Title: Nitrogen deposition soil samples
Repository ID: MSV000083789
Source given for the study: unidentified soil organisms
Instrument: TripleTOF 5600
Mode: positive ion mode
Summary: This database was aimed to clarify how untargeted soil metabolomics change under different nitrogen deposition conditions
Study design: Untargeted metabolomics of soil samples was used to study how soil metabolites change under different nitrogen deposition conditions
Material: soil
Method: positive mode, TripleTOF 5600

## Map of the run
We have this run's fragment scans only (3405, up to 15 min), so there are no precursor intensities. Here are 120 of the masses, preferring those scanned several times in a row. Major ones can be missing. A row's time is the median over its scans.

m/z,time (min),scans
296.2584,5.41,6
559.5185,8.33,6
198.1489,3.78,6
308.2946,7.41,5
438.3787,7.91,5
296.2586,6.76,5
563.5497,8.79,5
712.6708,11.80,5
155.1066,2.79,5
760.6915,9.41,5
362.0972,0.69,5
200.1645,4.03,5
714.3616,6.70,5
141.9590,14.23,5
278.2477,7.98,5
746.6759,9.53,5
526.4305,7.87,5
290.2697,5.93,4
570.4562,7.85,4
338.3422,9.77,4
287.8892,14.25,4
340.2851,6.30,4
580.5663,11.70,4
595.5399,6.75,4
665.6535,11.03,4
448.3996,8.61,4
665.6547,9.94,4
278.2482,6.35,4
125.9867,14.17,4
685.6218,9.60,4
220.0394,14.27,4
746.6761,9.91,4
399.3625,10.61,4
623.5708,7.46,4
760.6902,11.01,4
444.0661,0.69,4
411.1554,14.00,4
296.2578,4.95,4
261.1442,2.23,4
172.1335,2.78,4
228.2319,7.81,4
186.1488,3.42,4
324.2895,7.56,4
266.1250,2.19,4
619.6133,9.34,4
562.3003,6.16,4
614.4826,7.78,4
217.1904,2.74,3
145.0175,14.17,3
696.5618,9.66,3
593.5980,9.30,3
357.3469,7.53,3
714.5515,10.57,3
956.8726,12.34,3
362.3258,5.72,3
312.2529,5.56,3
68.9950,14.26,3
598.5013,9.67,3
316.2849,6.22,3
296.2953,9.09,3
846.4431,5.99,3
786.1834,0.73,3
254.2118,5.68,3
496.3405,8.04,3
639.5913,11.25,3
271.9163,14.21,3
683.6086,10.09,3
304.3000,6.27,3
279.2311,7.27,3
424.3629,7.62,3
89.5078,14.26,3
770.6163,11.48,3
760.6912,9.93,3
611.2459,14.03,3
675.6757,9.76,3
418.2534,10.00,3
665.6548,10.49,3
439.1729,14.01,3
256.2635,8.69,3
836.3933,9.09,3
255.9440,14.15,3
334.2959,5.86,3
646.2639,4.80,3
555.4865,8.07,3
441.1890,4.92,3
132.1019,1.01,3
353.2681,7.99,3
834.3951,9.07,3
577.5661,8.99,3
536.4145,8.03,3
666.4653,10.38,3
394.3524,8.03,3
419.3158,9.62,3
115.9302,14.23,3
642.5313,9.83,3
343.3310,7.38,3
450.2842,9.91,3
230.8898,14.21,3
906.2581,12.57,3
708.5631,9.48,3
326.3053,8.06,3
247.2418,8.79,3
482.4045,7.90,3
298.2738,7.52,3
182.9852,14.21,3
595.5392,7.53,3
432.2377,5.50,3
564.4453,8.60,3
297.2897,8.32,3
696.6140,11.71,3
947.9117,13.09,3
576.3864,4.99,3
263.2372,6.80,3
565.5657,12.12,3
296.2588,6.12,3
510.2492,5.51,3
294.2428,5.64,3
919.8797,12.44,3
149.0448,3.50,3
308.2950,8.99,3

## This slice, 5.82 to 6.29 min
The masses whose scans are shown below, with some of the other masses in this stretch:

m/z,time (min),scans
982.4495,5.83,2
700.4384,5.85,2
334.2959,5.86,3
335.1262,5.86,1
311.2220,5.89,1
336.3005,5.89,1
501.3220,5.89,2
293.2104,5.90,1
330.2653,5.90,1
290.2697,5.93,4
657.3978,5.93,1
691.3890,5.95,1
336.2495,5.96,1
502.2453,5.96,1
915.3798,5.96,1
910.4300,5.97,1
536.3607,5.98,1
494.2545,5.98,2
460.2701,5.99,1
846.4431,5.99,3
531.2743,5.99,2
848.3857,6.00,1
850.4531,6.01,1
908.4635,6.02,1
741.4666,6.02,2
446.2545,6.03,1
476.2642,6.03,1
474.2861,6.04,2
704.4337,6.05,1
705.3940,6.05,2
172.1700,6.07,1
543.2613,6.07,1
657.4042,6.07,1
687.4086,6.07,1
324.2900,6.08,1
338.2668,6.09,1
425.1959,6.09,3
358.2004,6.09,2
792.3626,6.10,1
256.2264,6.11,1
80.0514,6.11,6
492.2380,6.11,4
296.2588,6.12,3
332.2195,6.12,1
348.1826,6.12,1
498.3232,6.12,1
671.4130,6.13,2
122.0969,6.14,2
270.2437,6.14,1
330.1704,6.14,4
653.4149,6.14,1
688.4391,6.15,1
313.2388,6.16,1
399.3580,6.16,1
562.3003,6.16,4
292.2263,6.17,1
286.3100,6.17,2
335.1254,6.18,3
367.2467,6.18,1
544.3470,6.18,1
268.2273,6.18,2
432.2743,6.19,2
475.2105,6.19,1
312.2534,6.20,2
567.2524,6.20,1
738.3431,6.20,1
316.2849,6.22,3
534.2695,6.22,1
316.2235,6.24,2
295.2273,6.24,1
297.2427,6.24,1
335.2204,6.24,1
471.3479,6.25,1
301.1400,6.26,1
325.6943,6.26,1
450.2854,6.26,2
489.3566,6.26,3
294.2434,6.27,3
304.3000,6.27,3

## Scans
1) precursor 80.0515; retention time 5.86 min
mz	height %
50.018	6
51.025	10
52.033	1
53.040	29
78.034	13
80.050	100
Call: Composition C5H6N+; not identified further.

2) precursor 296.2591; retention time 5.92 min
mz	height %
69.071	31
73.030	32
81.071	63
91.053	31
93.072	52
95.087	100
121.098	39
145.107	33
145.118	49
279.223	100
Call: Composition C18H34NO2+; not identified further. Much of the strong signal is not assigned to this ion.

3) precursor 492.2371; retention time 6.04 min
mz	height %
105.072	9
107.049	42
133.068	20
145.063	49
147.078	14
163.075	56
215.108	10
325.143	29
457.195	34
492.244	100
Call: Ranked ion formulas (unconfirmed): C21H38N3O8S+, score 0.09.

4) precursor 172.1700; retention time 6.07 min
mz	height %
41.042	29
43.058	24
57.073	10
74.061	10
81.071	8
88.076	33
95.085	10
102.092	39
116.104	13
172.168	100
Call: Low-mass fragments fit 88.076 C4H10NO+, 74.061 C3H8NO+.

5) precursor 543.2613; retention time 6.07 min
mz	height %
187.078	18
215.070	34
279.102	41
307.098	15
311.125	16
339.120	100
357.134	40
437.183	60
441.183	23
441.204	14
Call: Best ion formula, uncertain: C30H39O9+. This scan alone may not settle the call.
Assigned peaks: 215.070: C13H11O3+ | 279.102: C18H15O3+ | 307.098: C19H15O4+ | 311.125: C19H19O4+ | 339.120: C20H19O5+ | 357.134: C20H21O6+ | 437.183: C22H29O9+ | 441.204: C29H29O4+

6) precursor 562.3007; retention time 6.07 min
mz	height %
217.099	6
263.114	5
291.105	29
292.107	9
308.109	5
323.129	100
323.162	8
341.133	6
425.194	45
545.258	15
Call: Best ion formula, uncertain: C30H44NO9+. Much of the strong signal is not assigned to this ion.

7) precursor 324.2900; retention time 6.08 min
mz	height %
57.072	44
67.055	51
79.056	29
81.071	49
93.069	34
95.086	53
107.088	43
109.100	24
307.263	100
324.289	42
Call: C20H38NO2+; most likely C20H34O2 as [M+NH4]+. No structure assigned.
Assigned peaks: 67.055: C5H7+ | 79.056: C6H7+ | 81.071: C6H9+ | 93.069: C7H9+ | 95.086: C7H11+ | 109.100: C8H13+ | 307.263: C20H35O2+ loss of NH3 | 324.289: precursor

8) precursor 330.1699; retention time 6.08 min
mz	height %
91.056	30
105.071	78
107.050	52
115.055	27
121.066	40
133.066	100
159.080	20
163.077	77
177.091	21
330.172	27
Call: [M+NH4]+ of C19H20O4; a weak lead is c1cc(OCC2CO2)ccc1Cc1ccc(OCC2CO2)cc1 or something close to it.
Ranked candidates for C19H20O4 [M+NH4]+: c1cc(OCC2CO2)ccc1Cc1ccc(OCC2CO2)cc1: 0.30 | c1ccc(OCC2CO2)c(Cc2ccccc2OCC2CO2)c1: 0.12 | c1ccc(OCC2CO2)c(Cc2ccc(OCC3CO3)cc2)c1: 0.07 | other: 0.51
Assigned peaks: 107.050: C7H7O+ | 115.055: C9H7+ | 121.066: C8H9O+ | 133.066: C9H9O+ | 159.080: C11H11O+ | 177.091: C11H13O2+ | 330.172: precursor

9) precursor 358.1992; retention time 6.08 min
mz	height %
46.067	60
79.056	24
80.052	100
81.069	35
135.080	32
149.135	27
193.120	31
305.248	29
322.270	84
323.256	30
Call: Best ion formula, uncertain: C21H28NO4+. This scan alone may not settle the call. Much of the strong signal is not assigned to this ion.

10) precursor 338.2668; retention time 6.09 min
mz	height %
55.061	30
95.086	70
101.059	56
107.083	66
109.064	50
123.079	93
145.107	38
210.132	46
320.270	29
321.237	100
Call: Low-mass fragments fit 145.107 C5H13N4O+, 95.086 C7H11+.

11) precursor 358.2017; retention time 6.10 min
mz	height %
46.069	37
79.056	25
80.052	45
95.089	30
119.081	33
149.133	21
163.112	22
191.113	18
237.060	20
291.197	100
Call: Best ion formula, uncertain: C21H28NO4+. This scan alone may not settle the call. Much of the strong signal is not assigned to this ion.

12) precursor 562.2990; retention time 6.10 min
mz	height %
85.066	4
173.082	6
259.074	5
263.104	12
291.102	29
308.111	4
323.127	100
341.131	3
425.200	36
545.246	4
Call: Best ion formula, uncertain: C30H44NO9+. Much of the strong signal is not assigned to this ion.

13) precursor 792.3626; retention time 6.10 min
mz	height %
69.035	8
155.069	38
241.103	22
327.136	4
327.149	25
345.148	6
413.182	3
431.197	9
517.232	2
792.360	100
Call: Best ion formula, uncertain: C36H58NO18+. This scan alone may not settle the call.
Assigned peaks: 69.035: C4H5O+ | 155.069: C8H11O3+ | 241.103: C19H13+ | 327.136: C23H19O2+ | 345.148: C23H21O3+ | 413.182: C20H29O9+ | 431.197: C31H27O2+ | 517.232: C24H37O12+ | 792.360: precursor

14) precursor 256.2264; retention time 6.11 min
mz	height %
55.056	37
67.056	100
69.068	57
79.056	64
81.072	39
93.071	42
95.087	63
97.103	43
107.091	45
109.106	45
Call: Composition C15H30NO2+; not identified further. This scan alone may not settle the call. Much of the strong signal is not assigned to this ion.

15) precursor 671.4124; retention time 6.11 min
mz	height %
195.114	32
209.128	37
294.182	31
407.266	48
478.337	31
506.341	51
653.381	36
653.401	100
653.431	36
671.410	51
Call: C35H55N6O7+; most likely C35H54N6O7 as [M+H]+. No structure assigned. This scan alone may not settle the call.
Assigned peaks: 195.114: C10H15N2O2+ | 209.128: C11H17N2O2+ | 478.337: C25H44N5O4+ | 653.401: C35H53N6O6+ loss of H2O | 671.410: precursor

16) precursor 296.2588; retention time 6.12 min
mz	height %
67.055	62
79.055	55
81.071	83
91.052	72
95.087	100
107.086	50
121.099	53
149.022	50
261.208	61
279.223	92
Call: Best ion formula, uncertain: C18H34NO2+.
Assigned peaks: 67.055: C5H7+ | 79.055: C6H7+ | 81.071: C6H9+ | 95.087: C7H11+ | 107.086: C8H11+

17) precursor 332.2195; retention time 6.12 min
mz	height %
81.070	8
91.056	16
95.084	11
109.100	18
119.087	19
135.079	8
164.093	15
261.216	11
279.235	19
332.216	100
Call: Composition C18H31NNaO3+; not identified further. Another ion of the same compound would help confirm this.
Assigned peaks: 81.070: C6H9+ | 119.087: C9H11+ | 332.216: precursor

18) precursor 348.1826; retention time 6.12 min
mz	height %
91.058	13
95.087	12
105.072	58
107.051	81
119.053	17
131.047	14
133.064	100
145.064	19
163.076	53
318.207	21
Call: Composition C19H26NO5+; not identified further. This scan alone may not settle the call.

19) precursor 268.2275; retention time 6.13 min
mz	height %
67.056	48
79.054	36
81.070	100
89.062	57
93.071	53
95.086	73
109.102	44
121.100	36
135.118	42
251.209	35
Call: Composition C16H30NO2+; not identified further.
Assigned peaks: 79.054: C6H7+ | 81.070: C6H9+ | 93.071: C7H9+ | 95.086: C7H11+ | 109.102: C8H13+ | 121.100: C9H13+ | 135.118: C10H15+

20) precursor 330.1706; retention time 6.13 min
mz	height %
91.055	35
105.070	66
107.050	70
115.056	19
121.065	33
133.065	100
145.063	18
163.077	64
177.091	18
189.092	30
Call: [M+NH4]+ of C19H20O4; a weak lead is c1cc(OCC2CO2)ccc1Cc1ccc(OCC2CO2)cc1 or something close to it. Class: Benzene and substituted derivatives.
Ranked candidates for C19H20O4 [M+NH4]+: c1cc(OCC2CO2)ccc1Cc1ccc(OCC2CO2)cc1: 0.30 | c1ccc(OCC2CO2)c(Cc2ccccc2OCC2CO2)c1: 0.12 | c1ccc(OCC2CO2)c(Cc2ccc(OCC3CO3)cc2)c1: 0.07 | other: 0.51
Assigned peaks: 91.055: C7H7+ | 105.070: C8H9+ | 107.050: C7H7O+ | 121.065: C8H9O+ | 133.065: C9H9O+ | 145.063: C10H9O+ | 177.091: C11H13O2+ | 189.092: C12H13O2+

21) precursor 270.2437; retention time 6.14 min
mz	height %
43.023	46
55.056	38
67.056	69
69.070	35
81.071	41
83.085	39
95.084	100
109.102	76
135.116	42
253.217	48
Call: Composition C16H32NO2+; not identified further.
Assigned peaks: 69.070: C5H9+ | 81.071: C6H9+ | 83.085: C6H11+ | 95.084: C7H11+ | 109.102: C8H13+ | 135.116: C10H15+ | 253.217: C16H29O2+ loss of NH3

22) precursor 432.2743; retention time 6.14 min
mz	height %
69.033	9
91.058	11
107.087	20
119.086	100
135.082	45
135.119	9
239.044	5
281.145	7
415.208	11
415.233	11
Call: Best ion formula, uncertain: C25H38NO5+. Another ion of the same compound would help confirm this.
Assigned peaks: 69.033: C4H5O+ | 119.086: C9H11+ | 135.082: C9H11O+

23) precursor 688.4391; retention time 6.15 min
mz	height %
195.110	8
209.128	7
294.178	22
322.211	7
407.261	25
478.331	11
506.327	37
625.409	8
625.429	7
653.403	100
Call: Comes out with scan 15, and the two masses fit one molecule, C35H54N6O7, as [M+H]+ there and [M+NH4]+ here. That would make the ion C35H58N7O7+.
Assigned peaks: 195.110: C5H15N4O4+ | 209.128: C11H17N2O2+ | 625.409: C34H53N6O5+ loss of CH5NO2 | 653.403: C35H53N6O6+ loss of H2O + NH3

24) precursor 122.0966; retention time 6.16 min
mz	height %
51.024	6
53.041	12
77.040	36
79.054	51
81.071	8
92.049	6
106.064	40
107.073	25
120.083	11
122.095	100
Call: C8H12N+; most likely C8H11N as [M+H]+. No structure assigned. Class: Pyridines and derivatives.
Ranked candidates for C8H11N [M+H]+: 2,4,6-Trimethylpyridine, Cc1cc(C)nc(C)c1: 0.28 | 2,3,6-trimethylpyridine, Cc1ccc(C)c(C)n1: 0.06 | 2,3,5-Trimethylpyridine, Cc1cnc(C)c(C)c1: 0.04 | other: 0.62
Assigned peaks: 51.024: C4H3+ loss of C4H9N | 77.040: C6H5+ loss of C2H7N | 79.054: C6H7+ loss of C2H5N | 81.071: C6H9+ loss of C2H3N | 92.049: C6H6N+ loss of C2H6 | 106.064: C7H8N+ loss of CH4 | 122.095: precursor

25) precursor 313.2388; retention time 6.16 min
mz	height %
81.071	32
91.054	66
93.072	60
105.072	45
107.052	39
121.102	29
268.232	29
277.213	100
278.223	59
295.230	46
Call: Best ion formula, uncertain: C18H33O4+.

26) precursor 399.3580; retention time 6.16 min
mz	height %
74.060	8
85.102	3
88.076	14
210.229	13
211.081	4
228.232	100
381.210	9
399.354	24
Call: C23H47N2O3+; most likely C23H46N2O3 as [M+H]+. No structure assigned.
Assigned peaks: 74.060: C3H8NO+ | 88.076: C4H10NO+ | 228.232: C14H30NO+ | 399.354: precursor

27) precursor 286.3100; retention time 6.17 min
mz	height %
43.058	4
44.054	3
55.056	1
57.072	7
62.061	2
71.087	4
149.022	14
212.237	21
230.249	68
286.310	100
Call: C18H40NO+; most likely C18H39NO as [M+H]+. No structure assigned.
Assigned peaks: 212.237: C14H30N+ loss of C4H10O | 230.249: C14H32NO+ loss of C4H8 | 286.310: precursor

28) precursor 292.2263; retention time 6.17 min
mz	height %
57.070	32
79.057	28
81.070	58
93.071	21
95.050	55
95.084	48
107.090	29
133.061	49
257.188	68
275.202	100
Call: Composition C18H30NO2+; not identified further.
Ranked candidates for C18H26O2 [M+NH4]+: Nandrolone, CC12CCC3C4CCC(=O)C=C4CCC3C1CCC2O: 0.19 | CC12CCC3C(CCC45CC4CCC35O)C1CCC2=O: 0.11 | (5alpha)-Estrane-3,17-dione, CC12CCC3C4CCC(=O)CC4CCC3C1CCC2=O: 0.08 | other: 0.62
Assigned peaks: 57.070: C4H9+ | 81.070: C6H9+ | 93.071: C7H9+ | 95.050: C6H7O+ | 257.188: C18H25O+ loss of H2O + NH3 | 275.202: C18H27O2+ loss of NH3

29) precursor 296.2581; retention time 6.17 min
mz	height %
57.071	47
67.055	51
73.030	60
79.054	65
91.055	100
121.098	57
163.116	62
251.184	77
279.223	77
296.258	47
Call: Composition C18H34NO2+; not identified further. Much of the strong signal is not assigned to this ion.

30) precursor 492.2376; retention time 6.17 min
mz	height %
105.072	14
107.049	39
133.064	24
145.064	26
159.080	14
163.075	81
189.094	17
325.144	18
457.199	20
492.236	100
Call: C29H34NO6+; most likely C29H30O6 as [M+NH4]+. No structure assigned.
Ranked candidates for C29H30O6 [M+NH4]+: c1ccc(OCC2CO2)c(Cc2cccc(Cc3ccccc3OCC3CO3)c2OCC2CO2)c1: 0.09 | CC(c1ccc(OCC2CO2)cc1)(c1ccc(OCC2CO2)cc1)c1ccc(OCC2CO2)cc1: 0.06 | c1cc(OCC2CO2)ccc1Cc1ccc(Cc2ccc(OCC3CO3)cc2)c(OCC2CO2)c1: 0.04 | other: 0.81
Assigned peaks: 107.049: C7H7O+ | 133.064: C9H9O+ | 145.064: C10H9O+ | 159.080: C11H11O+ | 163.075: C10H11O2+ | 325.144: C20H21O4+ | 457.199: C29H29O5+ loss of H2O + NH3 | 492.236: precursor

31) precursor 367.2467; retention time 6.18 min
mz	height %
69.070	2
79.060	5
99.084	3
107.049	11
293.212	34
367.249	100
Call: Ranked ion formulas (unconfirmed): C21H35O5+, score 0.48. Low-mass fragments fit 69.070 C5H9+.

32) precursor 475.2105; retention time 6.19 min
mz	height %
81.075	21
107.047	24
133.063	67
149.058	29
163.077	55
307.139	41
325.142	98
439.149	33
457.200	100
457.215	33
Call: Composition C29H31O6+; not identified further. Another ion of the same compound would help confirm this.

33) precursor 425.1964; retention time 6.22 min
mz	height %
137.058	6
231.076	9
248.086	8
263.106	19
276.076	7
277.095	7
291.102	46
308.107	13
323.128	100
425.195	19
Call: C25H29O6+; most likely C25H28O6 as [M+H]+. No structure assigned.
Assigned peaks: 263.106: C18H15O2+ | 291.102: C19H15O3+ | 323.128: C20H19O4+ | 425.195: precursor

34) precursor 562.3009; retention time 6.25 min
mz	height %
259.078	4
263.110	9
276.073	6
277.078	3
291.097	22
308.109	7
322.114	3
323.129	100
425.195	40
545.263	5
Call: Best ion formula, uncertain: C30H44NO9+. Much of the strong signal is not assigned to this ion.

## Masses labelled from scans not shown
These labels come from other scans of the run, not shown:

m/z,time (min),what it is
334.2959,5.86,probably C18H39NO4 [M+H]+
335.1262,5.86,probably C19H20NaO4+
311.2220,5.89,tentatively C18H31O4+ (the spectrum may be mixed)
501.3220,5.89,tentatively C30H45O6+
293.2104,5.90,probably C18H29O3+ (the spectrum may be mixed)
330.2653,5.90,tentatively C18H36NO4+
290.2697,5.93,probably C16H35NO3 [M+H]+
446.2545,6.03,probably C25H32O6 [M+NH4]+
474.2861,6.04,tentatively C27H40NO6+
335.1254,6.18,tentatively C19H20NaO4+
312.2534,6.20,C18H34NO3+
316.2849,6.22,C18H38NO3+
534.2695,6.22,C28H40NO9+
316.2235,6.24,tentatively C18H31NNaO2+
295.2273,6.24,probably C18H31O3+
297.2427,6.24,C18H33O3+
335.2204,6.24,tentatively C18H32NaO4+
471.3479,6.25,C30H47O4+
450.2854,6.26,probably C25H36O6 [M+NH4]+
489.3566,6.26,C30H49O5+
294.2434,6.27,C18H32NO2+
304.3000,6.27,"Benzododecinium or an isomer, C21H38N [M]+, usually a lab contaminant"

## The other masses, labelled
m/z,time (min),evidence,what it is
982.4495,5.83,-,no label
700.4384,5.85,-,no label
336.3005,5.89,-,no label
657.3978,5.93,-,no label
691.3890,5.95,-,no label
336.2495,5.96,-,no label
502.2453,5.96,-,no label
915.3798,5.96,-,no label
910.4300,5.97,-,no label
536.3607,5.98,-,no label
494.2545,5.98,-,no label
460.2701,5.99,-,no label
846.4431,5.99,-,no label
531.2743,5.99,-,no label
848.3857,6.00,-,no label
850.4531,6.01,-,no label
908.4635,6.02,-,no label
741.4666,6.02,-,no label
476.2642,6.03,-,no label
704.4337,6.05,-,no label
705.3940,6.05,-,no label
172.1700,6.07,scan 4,no label
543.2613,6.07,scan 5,tentatively C30H39O9+
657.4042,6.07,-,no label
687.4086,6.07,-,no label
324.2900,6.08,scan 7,probably C20H34O2 [M+NH4]+
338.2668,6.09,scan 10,no label
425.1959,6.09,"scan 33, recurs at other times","probably C25H28O6 [M+H]+ (perhaps background, or a peak's tail)"
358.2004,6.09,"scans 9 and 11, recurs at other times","tentatively C21H28NO4+ (the spectrum may be mixed) (perhaps background, or a peak's tail)"
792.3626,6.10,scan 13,tentatively C36H58NO18+
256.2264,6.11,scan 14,probably C15H30NO2+ (the spectrum may be mixed)
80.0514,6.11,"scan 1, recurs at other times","probably C5H6N+ (perhaps background, or a peak's tail)"
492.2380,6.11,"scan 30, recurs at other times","probably C29H30O6 [M+NH4]+ (perhaps background, or a peak's tail)"
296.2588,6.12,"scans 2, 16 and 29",probably C18H34NO2+ (the spectrum may be mixed)
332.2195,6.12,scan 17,probably C18H31NNaO3+
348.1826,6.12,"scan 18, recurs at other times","probably C19H26NO5+ (perhaps background, or a peak's tail)"
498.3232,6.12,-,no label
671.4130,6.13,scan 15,probably C35H54N6O7 [M+H]+
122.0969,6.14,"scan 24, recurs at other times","probably C8H11N [M+H]+ (perhaps background, or a peak's tail)"
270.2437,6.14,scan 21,C16H32NO2+
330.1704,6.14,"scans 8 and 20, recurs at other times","tentatively c1cc(OCC2CO2)ccc1Cc1ccc(OCC2CO2)cc1 or an isomer, C19H20O4 [M+NH4]+, usually a lab contaminant (perhaps background, or a peak's tail)"
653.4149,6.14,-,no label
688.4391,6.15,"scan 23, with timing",probably [M+NH4]+ of the molecule that gives 671.4130 (C35H54N6O7)
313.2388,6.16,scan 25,tentatively C18H33O4+
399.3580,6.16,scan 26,probably C23H46N2O3 [M+H]+
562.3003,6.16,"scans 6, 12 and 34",tentatively C30H44NO9+ (the spectrum may be mixed)
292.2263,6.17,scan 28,C18H30NO2+
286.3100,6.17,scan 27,probably C18H39NO [M+H]+
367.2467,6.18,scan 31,no label
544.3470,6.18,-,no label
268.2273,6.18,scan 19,C16H30NO2+
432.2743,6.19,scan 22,tentatively C25H38NO5+
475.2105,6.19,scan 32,probably C29H31O6+
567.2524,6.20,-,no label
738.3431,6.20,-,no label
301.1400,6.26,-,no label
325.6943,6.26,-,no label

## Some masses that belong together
- At 6.13 min, 2 masses probably come from one molecule, C35H54N6O7: 671.4130 [M+H]+ and 688.4391 [M+NH4]+.